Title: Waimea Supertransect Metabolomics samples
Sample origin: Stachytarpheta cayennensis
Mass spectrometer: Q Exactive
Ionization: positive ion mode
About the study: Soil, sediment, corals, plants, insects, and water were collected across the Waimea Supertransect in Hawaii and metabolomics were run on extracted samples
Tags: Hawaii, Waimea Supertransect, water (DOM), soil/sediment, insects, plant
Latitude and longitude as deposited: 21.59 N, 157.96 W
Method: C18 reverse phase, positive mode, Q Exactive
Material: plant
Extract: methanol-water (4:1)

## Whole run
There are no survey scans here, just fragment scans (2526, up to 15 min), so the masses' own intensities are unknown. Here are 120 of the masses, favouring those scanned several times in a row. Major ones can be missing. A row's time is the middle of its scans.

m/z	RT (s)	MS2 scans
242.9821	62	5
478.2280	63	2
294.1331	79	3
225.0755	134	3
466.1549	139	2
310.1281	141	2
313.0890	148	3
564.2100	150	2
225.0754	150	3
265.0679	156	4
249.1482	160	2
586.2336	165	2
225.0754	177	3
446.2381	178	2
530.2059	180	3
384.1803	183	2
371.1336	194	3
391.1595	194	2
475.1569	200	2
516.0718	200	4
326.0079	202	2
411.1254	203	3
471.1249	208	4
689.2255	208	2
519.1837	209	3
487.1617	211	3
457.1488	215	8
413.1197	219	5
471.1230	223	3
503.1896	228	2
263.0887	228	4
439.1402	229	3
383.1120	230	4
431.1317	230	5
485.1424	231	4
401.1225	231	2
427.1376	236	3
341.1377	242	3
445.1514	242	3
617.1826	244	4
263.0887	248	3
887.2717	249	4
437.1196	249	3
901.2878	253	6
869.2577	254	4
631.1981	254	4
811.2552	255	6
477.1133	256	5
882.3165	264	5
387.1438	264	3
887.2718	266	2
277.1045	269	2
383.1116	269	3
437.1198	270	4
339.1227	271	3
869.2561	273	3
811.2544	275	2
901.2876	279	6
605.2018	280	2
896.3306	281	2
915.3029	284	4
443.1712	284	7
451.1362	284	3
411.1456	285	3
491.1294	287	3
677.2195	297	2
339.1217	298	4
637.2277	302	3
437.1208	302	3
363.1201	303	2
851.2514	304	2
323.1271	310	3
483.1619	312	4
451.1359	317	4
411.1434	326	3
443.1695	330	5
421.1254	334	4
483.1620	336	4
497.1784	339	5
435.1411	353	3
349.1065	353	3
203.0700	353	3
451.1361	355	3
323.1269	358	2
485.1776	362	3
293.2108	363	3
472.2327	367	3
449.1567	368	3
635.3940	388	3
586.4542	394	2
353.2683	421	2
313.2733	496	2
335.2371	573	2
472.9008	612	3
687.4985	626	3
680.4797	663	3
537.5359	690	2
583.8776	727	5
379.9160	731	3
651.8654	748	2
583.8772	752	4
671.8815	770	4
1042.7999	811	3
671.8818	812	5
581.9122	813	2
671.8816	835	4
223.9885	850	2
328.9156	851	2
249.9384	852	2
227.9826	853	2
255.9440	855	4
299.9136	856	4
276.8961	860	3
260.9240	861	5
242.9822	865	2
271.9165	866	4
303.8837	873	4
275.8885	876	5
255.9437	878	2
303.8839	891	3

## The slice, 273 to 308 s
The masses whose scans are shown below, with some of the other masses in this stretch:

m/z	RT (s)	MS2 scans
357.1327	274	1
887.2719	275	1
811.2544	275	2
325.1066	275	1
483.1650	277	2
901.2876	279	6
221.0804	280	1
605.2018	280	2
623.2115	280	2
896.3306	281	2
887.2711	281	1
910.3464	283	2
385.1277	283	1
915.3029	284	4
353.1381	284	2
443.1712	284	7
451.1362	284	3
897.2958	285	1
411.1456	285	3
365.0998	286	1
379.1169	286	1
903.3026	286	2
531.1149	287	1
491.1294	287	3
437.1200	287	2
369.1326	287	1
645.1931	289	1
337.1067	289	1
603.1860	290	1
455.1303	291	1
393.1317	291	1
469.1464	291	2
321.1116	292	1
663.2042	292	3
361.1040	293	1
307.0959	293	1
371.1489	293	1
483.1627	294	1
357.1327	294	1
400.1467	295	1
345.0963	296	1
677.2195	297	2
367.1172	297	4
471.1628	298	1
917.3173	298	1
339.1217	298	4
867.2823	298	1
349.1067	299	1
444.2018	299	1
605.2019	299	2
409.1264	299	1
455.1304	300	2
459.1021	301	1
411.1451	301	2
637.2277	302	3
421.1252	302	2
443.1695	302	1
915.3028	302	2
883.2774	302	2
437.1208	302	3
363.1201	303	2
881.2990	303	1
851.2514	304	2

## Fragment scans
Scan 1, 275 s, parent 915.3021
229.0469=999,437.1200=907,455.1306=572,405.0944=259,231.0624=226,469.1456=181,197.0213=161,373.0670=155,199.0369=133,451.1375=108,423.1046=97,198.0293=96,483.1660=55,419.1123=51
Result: Ion formula probably C46H52NaO18+.
Peaks:
- 197.0213: C10H6NaO3+
- 199.0369: C10H8NaO3+
- 229.0469: C11H10NaO4+
- 231.0624: C11H12NaO4+
- 405.0944: C21H18NaO7+
- 419.1123: C24H19O7+
- 423.1046: C21H20NaO8+
- 437.1200: C22H22NaO8+
- 451.1375: C23H24NaO8+
- 455.1306: C22H24NaO9+
- 483.1660: C26H27O9+

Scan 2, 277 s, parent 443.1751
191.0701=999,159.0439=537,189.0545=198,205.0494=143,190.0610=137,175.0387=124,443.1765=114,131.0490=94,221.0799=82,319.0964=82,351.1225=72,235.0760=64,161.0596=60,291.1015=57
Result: Low-mass fragments fit 131.0490 C9H7O+. Formula candidates: C22H27N4O4S+ 0.09.

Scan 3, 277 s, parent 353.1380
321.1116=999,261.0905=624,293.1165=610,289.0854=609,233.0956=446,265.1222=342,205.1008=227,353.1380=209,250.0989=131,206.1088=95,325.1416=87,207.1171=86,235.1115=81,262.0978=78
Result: The ion is C21H21O5+.
Peaks:
- 205.1008: C16H13+
- 207.1171: C16H15+
- 233.0956: C17H13O+
- 235.1115: C17H15O+
- 250.0989: C17H14O2+•
- 261.0905: C18H13O2+
- 265.1222: C18H17O2+
- 289.0854: C19H13O3+
- 293.1165: C19H17O3+
- 321.1116: C20H17O4+
- 353.1380: C21H21O5+ precursor

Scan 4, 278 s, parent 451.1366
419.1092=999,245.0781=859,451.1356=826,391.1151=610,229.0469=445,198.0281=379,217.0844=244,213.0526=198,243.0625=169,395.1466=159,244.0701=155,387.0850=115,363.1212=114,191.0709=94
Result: C23H24NaO8+; most likely C23H24O8 as [M+Na]+. No structure assigned.
Peaks:
- 191.0709: C11H11O3+
- 198.0281: C10H7NaO3+•
- 213.0526: C11H10NaO3+
- 217.0844: C11H14NaO3+
- 229.0469: C11H10NaO4+
- 243.0625: C12H12NaO4+
- 244.0701: C12H13NaO4+•
- 245.0781: C12H14NaO4+
- 363.1212: C20H20NaO5+
- 391.1151: C21H20NaO6+
- 395.1466: C21H24NaO6+
- 451.1356: C23H24NaO8+ precursor

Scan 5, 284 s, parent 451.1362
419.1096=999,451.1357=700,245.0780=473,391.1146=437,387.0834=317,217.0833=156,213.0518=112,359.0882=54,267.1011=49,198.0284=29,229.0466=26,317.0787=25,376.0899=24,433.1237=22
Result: C23H24NaO8+; most likely C23H24O8 as [M+Na]+. No structure assigned.
Peaks:
- 213.0518: C11H10NaO3+
- 217.0833: C11H14NaO3+
- 245.0780: C12H14NaO4+
- 267.1011: C17H15O3+
- 391.1146: C21H20NaO6+
- 419.1096: C22H20NaO7+
- 451.1357: C23H24NaO8+ precursor

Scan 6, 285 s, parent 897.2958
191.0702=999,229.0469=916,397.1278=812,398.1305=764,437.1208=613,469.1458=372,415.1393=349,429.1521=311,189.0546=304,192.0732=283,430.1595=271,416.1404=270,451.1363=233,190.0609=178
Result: Ion formula probably C46H50NaO17+. Another ion of the same compound would help confirm this.
Peaks:
- 189.0546: C11H9O3+
- 190.0609: C9H11NaO3+•
- 191.0702: C11H11O3+
- 229.0469: C11H10NaO4+
- 397.1278: C22H21O7+
- 398.1305: C29H18O2+•
- 415.1393: C22H23O8+
- 416.1404: C29H20O3+•
- 429.1521: C21H26NaO8+
- 430.1595: C21H27NaO8+•
- 437.1208: C22H22NaO8+
- 451.1363: C23H24NaO8+

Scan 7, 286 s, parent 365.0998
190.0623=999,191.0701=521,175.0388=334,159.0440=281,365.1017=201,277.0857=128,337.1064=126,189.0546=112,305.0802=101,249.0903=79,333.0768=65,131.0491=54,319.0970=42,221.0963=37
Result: Mass differences fit CO to 337.1064, C2H4O2 to 305.0802.

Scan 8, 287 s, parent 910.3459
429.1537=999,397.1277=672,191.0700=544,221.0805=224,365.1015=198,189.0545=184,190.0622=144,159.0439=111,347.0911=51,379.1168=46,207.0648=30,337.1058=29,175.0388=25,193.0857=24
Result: Ion formula probably C46H56NO18+. Another ion of the same compound would help confirm this.
Peaks:
- 159.0439: C10H7O2+
- 189.0545: C11H9O3+
- 190.0622: C11H10O3+•
- 191.0700: C11H11O3+
- 221.0805: C12H13O4+
- 347.0911: C21H15O5+
- 365.1015: C21H17O6+
- 397.1277: C22H21O7+
- 429.1537: C23H25O8+

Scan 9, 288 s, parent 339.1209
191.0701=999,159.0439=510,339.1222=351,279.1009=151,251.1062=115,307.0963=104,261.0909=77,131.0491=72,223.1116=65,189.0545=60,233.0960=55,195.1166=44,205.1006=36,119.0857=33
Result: The ion is C20H19O5+.
Peaks:
- 131.0491: C9H7O+
- 159.0439: C10H7O2+
- 189.0545: C11H9O3+
- 191.0701: C11H11O3+
- 195.1166: C15H15+
- 223.1116: C16H15O+
- 233.0960: C17H13O+
- 251.1062: C17H15O2+
- 261.0909: C18H13O2+
- 307.0963: C19H15O4+
- 339.1222: C20H19O5+ precursor

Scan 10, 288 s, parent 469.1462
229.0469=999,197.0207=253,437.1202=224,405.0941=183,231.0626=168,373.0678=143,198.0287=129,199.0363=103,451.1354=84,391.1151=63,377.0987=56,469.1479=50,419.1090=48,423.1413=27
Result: Ion formula probably C23H26NaO9+. Possibly formed in the source.
Peaks:
- 197.0207: C10H6NaO3+
- 198.0287: C10H7NaO3+•
- 199.0363: C10H8NaO3+
- 229.0469: C11H10NaO4+
- 231.0626: C11H12NaO4+
- 391.1151: C21H20NaO6+
- 437.1202: C22H22NaO8+
- 451.1354: C23H24NaO8+
- 469.1479: C23H26NaO9+ precursor

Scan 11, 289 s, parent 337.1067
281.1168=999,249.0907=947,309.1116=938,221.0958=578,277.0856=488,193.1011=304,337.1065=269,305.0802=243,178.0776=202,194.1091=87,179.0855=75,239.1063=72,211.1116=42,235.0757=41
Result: Ion formula probably C20H17O5+.
Peaks:
- 178.0776: C14H10+•
- 179.0855: C14H11+
- 193.1011: C15H13+
- 221.0958: C16H13O+
- 235.0757: C16H11O2+
- 239.1063: C16H15O2+
- 249.0907: C17H13O2+
- 277.0856: C18H13O3+
- 281.1168: C18H17O3+
- 305.0802: C19H13O4+
- 309.1116: C19H17O4+
- 337.1065: C20H17O5+ precursor

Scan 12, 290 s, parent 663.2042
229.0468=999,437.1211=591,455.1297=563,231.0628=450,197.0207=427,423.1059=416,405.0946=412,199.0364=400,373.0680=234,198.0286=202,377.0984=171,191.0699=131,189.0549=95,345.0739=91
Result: C33H36NaO13+; most likely C33H36O13 as [M+Na]+. No structure assigned.
Peaks:
- 189.0549: C11H9O3+
- 191.0699: C11H11O3+
- 197.0207: C10H6NaO3+
- 198.0286: C10H7NaO3+•
- 199.0364: C10H8NaO3+
- 229.0468: C11H10NaO4+
- 231.0628: C11H12NaO4+
- 345.0739: C19H14NaO5+
- 373.0680: C20H14NaO6+
- 405.0946: C21H18NaO7+
- 423.1059: C21H20NaO8+
- 437.1211: C22H22NaO8+

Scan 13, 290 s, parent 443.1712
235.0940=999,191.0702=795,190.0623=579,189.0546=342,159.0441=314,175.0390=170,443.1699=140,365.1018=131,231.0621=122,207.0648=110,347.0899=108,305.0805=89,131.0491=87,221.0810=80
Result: Ion formula probably C24H27O8+. This scan alone may not settle the call.
Peaks:
- 131.0491: C9H7O+
- 159.0441: C10H7O2+
- 175.0390: C10H7O3+
- 189.0546: C11H9O3+
- 190.0623: C11H10O3+•
- 191.0702: C11H11O3+
- 207.0648: C11H11O4+
- 221.0810: C12H13O4+
- 365.1018: C21H17O6+
- 443.1699: C24H27O8+ precursor

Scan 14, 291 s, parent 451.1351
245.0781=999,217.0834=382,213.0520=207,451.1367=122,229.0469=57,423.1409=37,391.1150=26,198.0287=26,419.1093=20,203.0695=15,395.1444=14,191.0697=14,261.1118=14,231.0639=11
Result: C23H24NaO8+; most likely C23H24O8 as [M+Na]+. No structure assigned.
Peaks:
- 213.0520: C11H10NaO3+
- 217.0834: C11H14NaO3+
- 229.0469: C11H10NaO4+
- 245.0781: C12H14NaO4+
- 451.1367: C23H24NaO8+ precursor

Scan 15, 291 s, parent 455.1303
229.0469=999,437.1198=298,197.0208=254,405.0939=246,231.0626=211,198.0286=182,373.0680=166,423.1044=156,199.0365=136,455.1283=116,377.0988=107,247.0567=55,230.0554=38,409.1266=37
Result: Ion formula probably C22H24NaO9+.
Peaks:
- 197.0208: C10H6NaO3+
- 198.0286: C10H7NaO3+•
- 199.0365: C10H8NaO3+
- 229.0469: C11H10NaO4+
- 231.0626: C11H12NaO4+
- 377.0988: C20H18NaO6+
- 423.1044: C21H20NaO8+
- 437.1198: C22H22NaO8+
- 455.1283: C22H24NaO9+ precursor

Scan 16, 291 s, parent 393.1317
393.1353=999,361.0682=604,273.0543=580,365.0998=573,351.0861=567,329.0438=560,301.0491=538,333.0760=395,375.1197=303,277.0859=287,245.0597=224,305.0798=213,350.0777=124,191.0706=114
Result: Mass differences fit C3H6 to 351.0861.

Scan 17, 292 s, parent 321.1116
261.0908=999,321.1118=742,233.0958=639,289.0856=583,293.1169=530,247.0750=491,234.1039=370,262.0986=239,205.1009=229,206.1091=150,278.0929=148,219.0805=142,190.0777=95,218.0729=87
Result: The ion is C20H17O4+.
Peaks:
- 205.1009: C16H13+
- 206.1091: C16H14+•
- 219.0805: C16H11O+
- 233.0958: C17H13O+
- 234.1039: C17H14O+•
- 247.0750: C17H11O2+
- 261.0908: C18H13O2+
- 262.0986: C18H14O2+•
- 289.0856: C19H13O3+
- 293.1169: C19H17O3+
- 321.1118: C20H17O4+ precursor

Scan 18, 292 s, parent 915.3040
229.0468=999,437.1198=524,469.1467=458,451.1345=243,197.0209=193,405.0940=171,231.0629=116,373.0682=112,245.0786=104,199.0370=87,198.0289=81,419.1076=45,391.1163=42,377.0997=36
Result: Ion formula probably C46H52NaO18+.
Peaks:
- 197.0209: C10H6NaO3+
- 199.0370: C10H8NaO3+
- 229.0468: C11H10NaO4+
- 231.0629: C11H12NaO4+
- 245.0786: C12H14NaO4+
- 373.0682: C20H14NaO6+
- 391.1163: C21H20NaO6+
- 405.0940: C21H18NaO7+
- 437.1198: C22H22NaO8+
- 451.1345: C32H19O3+
- 469.1467: C23H26NaO9+

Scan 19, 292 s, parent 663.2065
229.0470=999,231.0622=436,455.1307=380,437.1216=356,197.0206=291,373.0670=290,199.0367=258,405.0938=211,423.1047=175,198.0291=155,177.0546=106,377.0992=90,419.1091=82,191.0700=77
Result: C33H36NaO13+; most likely C33H36O13 as [M+Na]+. No structure assigned.
Peaks:
- 177.0546: C10H9O3+
- 191.0700: C11H11O3+
- 197.0206: C10H6NaO3+
- 198.0291: C10H7NaO3+•
- 199.0367: C10H8NaO3+
- 229.0470: C11H10NaO4+
- 231.0622: C11H12NaO4+
- 377.0992: C20H18NaO6+
- 405.0938: C21H18NaO7+
- 423.1047: C21H20NaO8+
- 437.1216: C22H22NaO8+
- 455.1307: C22H24NaO9+

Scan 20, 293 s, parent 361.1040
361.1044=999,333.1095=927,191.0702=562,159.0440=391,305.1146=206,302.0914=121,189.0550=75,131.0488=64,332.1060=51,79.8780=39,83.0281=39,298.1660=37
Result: Ion formula probably C20H18NaO5+.
Peaks:
- 131.0488: C9H7O+
- 159.0440: C10H7O2+
- 189.0550: C11H9O3+
- 191.0702: C11H11O3+
- 302.0914: C18H15NaO3+•
- 305.1146: C18H18NaO3+
- 333.1095: C19H18NaO4+
- 361.1044: C20H18NaO5+ precursor

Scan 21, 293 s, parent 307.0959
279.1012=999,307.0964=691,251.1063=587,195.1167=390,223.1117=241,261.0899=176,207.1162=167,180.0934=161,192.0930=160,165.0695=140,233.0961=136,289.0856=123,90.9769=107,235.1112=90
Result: The ion is C19H15O4+.
Peaks:
- 165.0695: C13H9+
- 180.0934: C14H12+•
- 192.0930: C15H12+•
- 207.1162: C16H15+
- 223.1117: C16H15O+
- 233.0961: C17H13O+
- 235.1112: C17H15O+
- 251.1063: C17H15O2+
- 279.1012: C18H15O3+
- 289.0856: C19H13O3+
- 307.0964: C19H15O4+ precursor

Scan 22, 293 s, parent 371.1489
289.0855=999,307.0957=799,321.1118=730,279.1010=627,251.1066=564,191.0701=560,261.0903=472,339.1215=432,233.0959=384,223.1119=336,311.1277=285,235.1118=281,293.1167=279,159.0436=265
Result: C21H23O6+; most likely C21H22O6 as [M+H]+. No structure assigned.
Peaks:
- 159.0436: C10H7O2+
- 191.0701: C11H11O3+
- 223.1119: C16H15O+
- 233.0959: C17H13O+
- 235.1118: C17H15O+
- 251.1066: C17H15O2+
- 279.1010: C18H15O3+
- 289.0855: C19H13O3+
- 293.1167: C19H17O3+
- 311.1277: C19H19O4+
- 321.1118: C20H17O4+

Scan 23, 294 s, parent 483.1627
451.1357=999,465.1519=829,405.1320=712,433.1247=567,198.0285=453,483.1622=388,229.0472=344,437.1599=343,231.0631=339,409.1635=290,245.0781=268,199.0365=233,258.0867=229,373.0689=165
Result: Ion formula probably C24H28NaO9+. This scan alone may not settle the call.
Peaks:
- 198.0285: C10H7NaO3+•
- 199.0365: C10H8NaO3+
- 229.0472: C11H10NaO4+
- 231.0631: C11H12NaO4+
- 245.0781: C12H14NaO4+
- 258.0867: C13H15NaO4+•
- 405.1320: C22H22NaO6+
- 409.1635: C22H26NaO6+
- 451.1357: C23H24NaO8+
- 465.1519: C24H26NaO8+
- 483.1622: C24H28NaO9+ precursor

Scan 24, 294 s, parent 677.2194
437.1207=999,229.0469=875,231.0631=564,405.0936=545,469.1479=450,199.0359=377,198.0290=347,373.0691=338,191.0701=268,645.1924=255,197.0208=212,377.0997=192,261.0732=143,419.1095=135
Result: C34H38NaO13+; most likely C34H38O13 as [M+Na]+. No structure assigned.
Peaks:
- 191.0701: C11H11O3+
- 197.0208: C10H6NaO3+
- 198.0290: C10H7NaO3+•
- 199.0359: C10H8NaO3+
- 229.0469: C11H10NaO4+
- 231.0631: C11H12NaO4+
- 261.0732: C12H14NaO5+
- 373.0691: C20H14NaO6+
- 377.0997: C20H18NaO6+
- 419.1095: C22H20NaO7+
- 437.1207: C22H22NaO8+
- 469.1479: C23H26NaO9+

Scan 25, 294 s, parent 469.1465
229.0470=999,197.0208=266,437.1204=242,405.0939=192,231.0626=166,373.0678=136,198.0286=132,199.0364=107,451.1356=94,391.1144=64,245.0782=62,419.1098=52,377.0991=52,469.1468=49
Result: Ion formula probably C23H26NaO9+. Possibly formed in the source.
Peaks:
- 197.0208: C10H6NaO3+
- 198.0286: C10H7NaO3+•
- 199.0364: C10H8NaO3+
- 229.0470: C11H10NaO4+
- 231.0626: C11H12NaO4+
- 245.0782: C12H14NaO4+
- 377.0991: C20H18NaO6+
- 437.1204: C22H22NaO8+
- 451.1356: C23H24NaO8+
- 469.1468: C23H26NaO9+ precursor

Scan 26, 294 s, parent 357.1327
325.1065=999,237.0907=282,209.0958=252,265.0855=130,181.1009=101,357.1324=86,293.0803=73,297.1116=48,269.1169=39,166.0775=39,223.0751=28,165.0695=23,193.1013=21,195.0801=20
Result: C20H21O6+; most likely C20H20O6 as [M+H]+. No structure assigned.
Peaks:
- 181.1009: C14H13+
- 209.0958: C15H13O+
- 237.0907: C16H13O2+
- 265.0855: C17H13O3+
- 293.0803: C18H13O4+
- 297.1116: C18H17O4+
- 325.1065: C19H17O5+
- 357.1324: C20H21O6+ precursor

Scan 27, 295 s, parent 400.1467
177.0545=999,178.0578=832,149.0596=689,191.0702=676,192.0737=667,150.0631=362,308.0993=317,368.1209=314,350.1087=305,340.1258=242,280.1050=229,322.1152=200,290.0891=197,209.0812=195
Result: Mass differences fit CH4O to 368.1209, C2H4O2 to 340.1258.

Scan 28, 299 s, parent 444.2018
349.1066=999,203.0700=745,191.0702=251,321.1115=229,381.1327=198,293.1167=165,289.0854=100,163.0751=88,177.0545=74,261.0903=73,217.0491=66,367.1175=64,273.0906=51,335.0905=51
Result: Formula candidates: C24H30NO7+ 0.68. Assuming C24H30NO7+: assigned product ions: 381.1327 C22H21O6+, 367.1175 C21H19O6+, 349.1066 C21H17O5+, 293.1167 C19H17O3+, 217.0491 C12H9O4+, 203.0700 C12H11O3+, 191.0702 C11H11O3+, 177.0545 C10H9O3+, 163.0751 C10H11O2+.

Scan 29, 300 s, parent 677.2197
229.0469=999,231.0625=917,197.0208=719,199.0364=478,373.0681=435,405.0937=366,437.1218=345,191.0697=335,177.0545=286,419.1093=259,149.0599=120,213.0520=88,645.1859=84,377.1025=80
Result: C34H38NaO13+; most likely C34H38O13 as [M+Na]+. No structure assigned. This scan alone may not settle the call.
Peaks:
- 149.0599: C9H9O2+
- 177.0545: C10H9O3+
- 191.0697: C11H11O3+
- 197.0208: C10H6NaO3+
- 199.0364: C10H8NaO3+
- 213.0520: C11H10NaO3+
- 229.0469: C11H10NaO4+
- 231.0625: C11H12NaO4+
- 373.0681: C20H14NaO6+
- 377.1025: C22H17O6+
- 405.0937: C21H18NaO7+
- 419.1093: C22H20NaO7+
- 437.1218: C22H22NaO8+

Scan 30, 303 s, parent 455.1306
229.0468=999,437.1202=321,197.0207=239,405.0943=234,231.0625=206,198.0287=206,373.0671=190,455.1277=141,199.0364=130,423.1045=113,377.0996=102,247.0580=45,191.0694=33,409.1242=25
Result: Ion formula probably C22H24NaO9+.
Peaks:
- 197.0207: C10H6NaO3+
- 198.0287: C10H7NaO3+•
- 199.0364: C10H8NaO3+
- 229.0468: C11H10NaO4+
- 231.0625: C11H12NaO4+
- 247.0580: C11H12NaO5+
- 377.0996: C20H18NaO6+
- 423.1045: C21H20NaO8+
- 437.1202: C22H22NaO8+
- 455.1277: C22H24NaO9+ precursor

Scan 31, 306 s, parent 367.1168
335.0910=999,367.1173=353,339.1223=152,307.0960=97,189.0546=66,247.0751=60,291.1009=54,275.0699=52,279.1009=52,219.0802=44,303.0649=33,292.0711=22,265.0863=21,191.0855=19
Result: Ion formula probably C21H19O6+.
Peaks:
- 189.0546: C11H9O3+
- 219.0802: C16H11O+
- 247.0751: C17H11O2+
- 275.0699: C18H11O3+
- 291.1009: C19H15O3+
- 307.0960: C19H15O4+
- 335.0910: C20H15O5+
- 339.1223: C20H19O5+
- 367.1173: C21H19O6+ precursor

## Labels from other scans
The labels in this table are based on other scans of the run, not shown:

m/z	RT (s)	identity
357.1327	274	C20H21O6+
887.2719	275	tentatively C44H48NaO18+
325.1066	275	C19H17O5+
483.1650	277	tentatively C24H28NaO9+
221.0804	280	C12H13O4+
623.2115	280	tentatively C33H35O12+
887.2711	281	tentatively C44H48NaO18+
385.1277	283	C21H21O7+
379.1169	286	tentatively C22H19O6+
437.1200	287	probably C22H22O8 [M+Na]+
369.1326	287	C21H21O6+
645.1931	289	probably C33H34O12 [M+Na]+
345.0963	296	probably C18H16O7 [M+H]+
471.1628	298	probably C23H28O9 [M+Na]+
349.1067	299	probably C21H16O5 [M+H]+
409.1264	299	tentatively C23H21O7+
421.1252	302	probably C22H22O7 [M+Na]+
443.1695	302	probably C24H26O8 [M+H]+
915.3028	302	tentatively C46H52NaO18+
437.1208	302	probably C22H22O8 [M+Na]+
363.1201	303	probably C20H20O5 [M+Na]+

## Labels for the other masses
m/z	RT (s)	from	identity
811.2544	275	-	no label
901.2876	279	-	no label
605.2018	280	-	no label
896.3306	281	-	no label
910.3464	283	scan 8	tentatively C46H56NO18+
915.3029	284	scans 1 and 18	tentatively C46H52NaO18+
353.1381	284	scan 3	C21H21O5+
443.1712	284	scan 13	tentatively C24H27O8+
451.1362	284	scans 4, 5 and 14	probably C23H24O8 [M+Na]+
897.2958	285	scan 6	tentatively C46H50NaO17+
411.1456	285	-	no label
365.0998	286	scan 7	no label
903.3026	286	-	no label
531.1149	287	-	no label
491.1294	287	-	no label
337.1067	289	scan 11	tentatively C20H17O5+
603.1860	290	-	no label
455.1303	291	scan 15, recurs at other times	tentatively C22H24NaO9+ (perhaps background, or a peak's tail)
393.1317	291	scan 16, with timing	probably [M+Na]+ of the molecule that gives 371.1489 (C21H22O6)
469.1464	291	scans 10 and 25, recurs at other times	tentatively C23H26NaO9+ (perhaps background, or a peak's tail)
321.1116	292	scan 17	C20H17O4+
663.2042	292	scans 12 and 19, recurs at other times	probably C33H36O13 [M+Na]+ (perhaps background, or a peak's tail)
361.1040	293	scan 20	tentatively C20H18NaO5+
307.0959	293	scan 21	C19H15O4+
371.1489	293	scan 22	probably C21H22O6 [M+H]+
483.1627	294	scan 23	tentatively C24H28NaO9+
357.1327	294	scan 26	probably C20H20O6 [M+H]+
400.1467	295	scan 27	no label
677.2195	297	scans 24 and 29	probably C34H38O13 [M+Na]+
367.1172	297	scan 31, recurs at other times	tentatively C21H19O6+ (perhaps background, or a peak's tail)
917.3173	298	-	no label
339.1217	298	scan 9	C20H19O5+
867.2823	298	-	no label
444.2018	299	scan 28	no label
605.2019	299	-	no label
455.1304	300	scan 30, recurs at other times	tentatively C22H24NaO9+ (perhaps background, or a peak's tail)
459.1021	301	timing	probably [M+2Na-H]+ of the molecule that gives 437.1208 (C22H22O8)
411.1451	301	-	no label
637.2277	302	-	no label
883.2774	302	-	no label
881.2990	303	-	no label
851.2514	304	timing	probably [2M+Na]+ of the molecule that gives 437.1208 (C22H22O8)

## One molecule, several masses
- At 293 s, 2 masses probably come from one molecule, C21H22O6: 371.1489 [M+H]+ and 393.1317 [M+Na]+.
- At 302 s, 3 masses probably come from one molecule, C22H22O8: 437.1208 [M+Na]+, 459.1021 [M+2Na-H]+ and 851.2514 [2M+Na]+.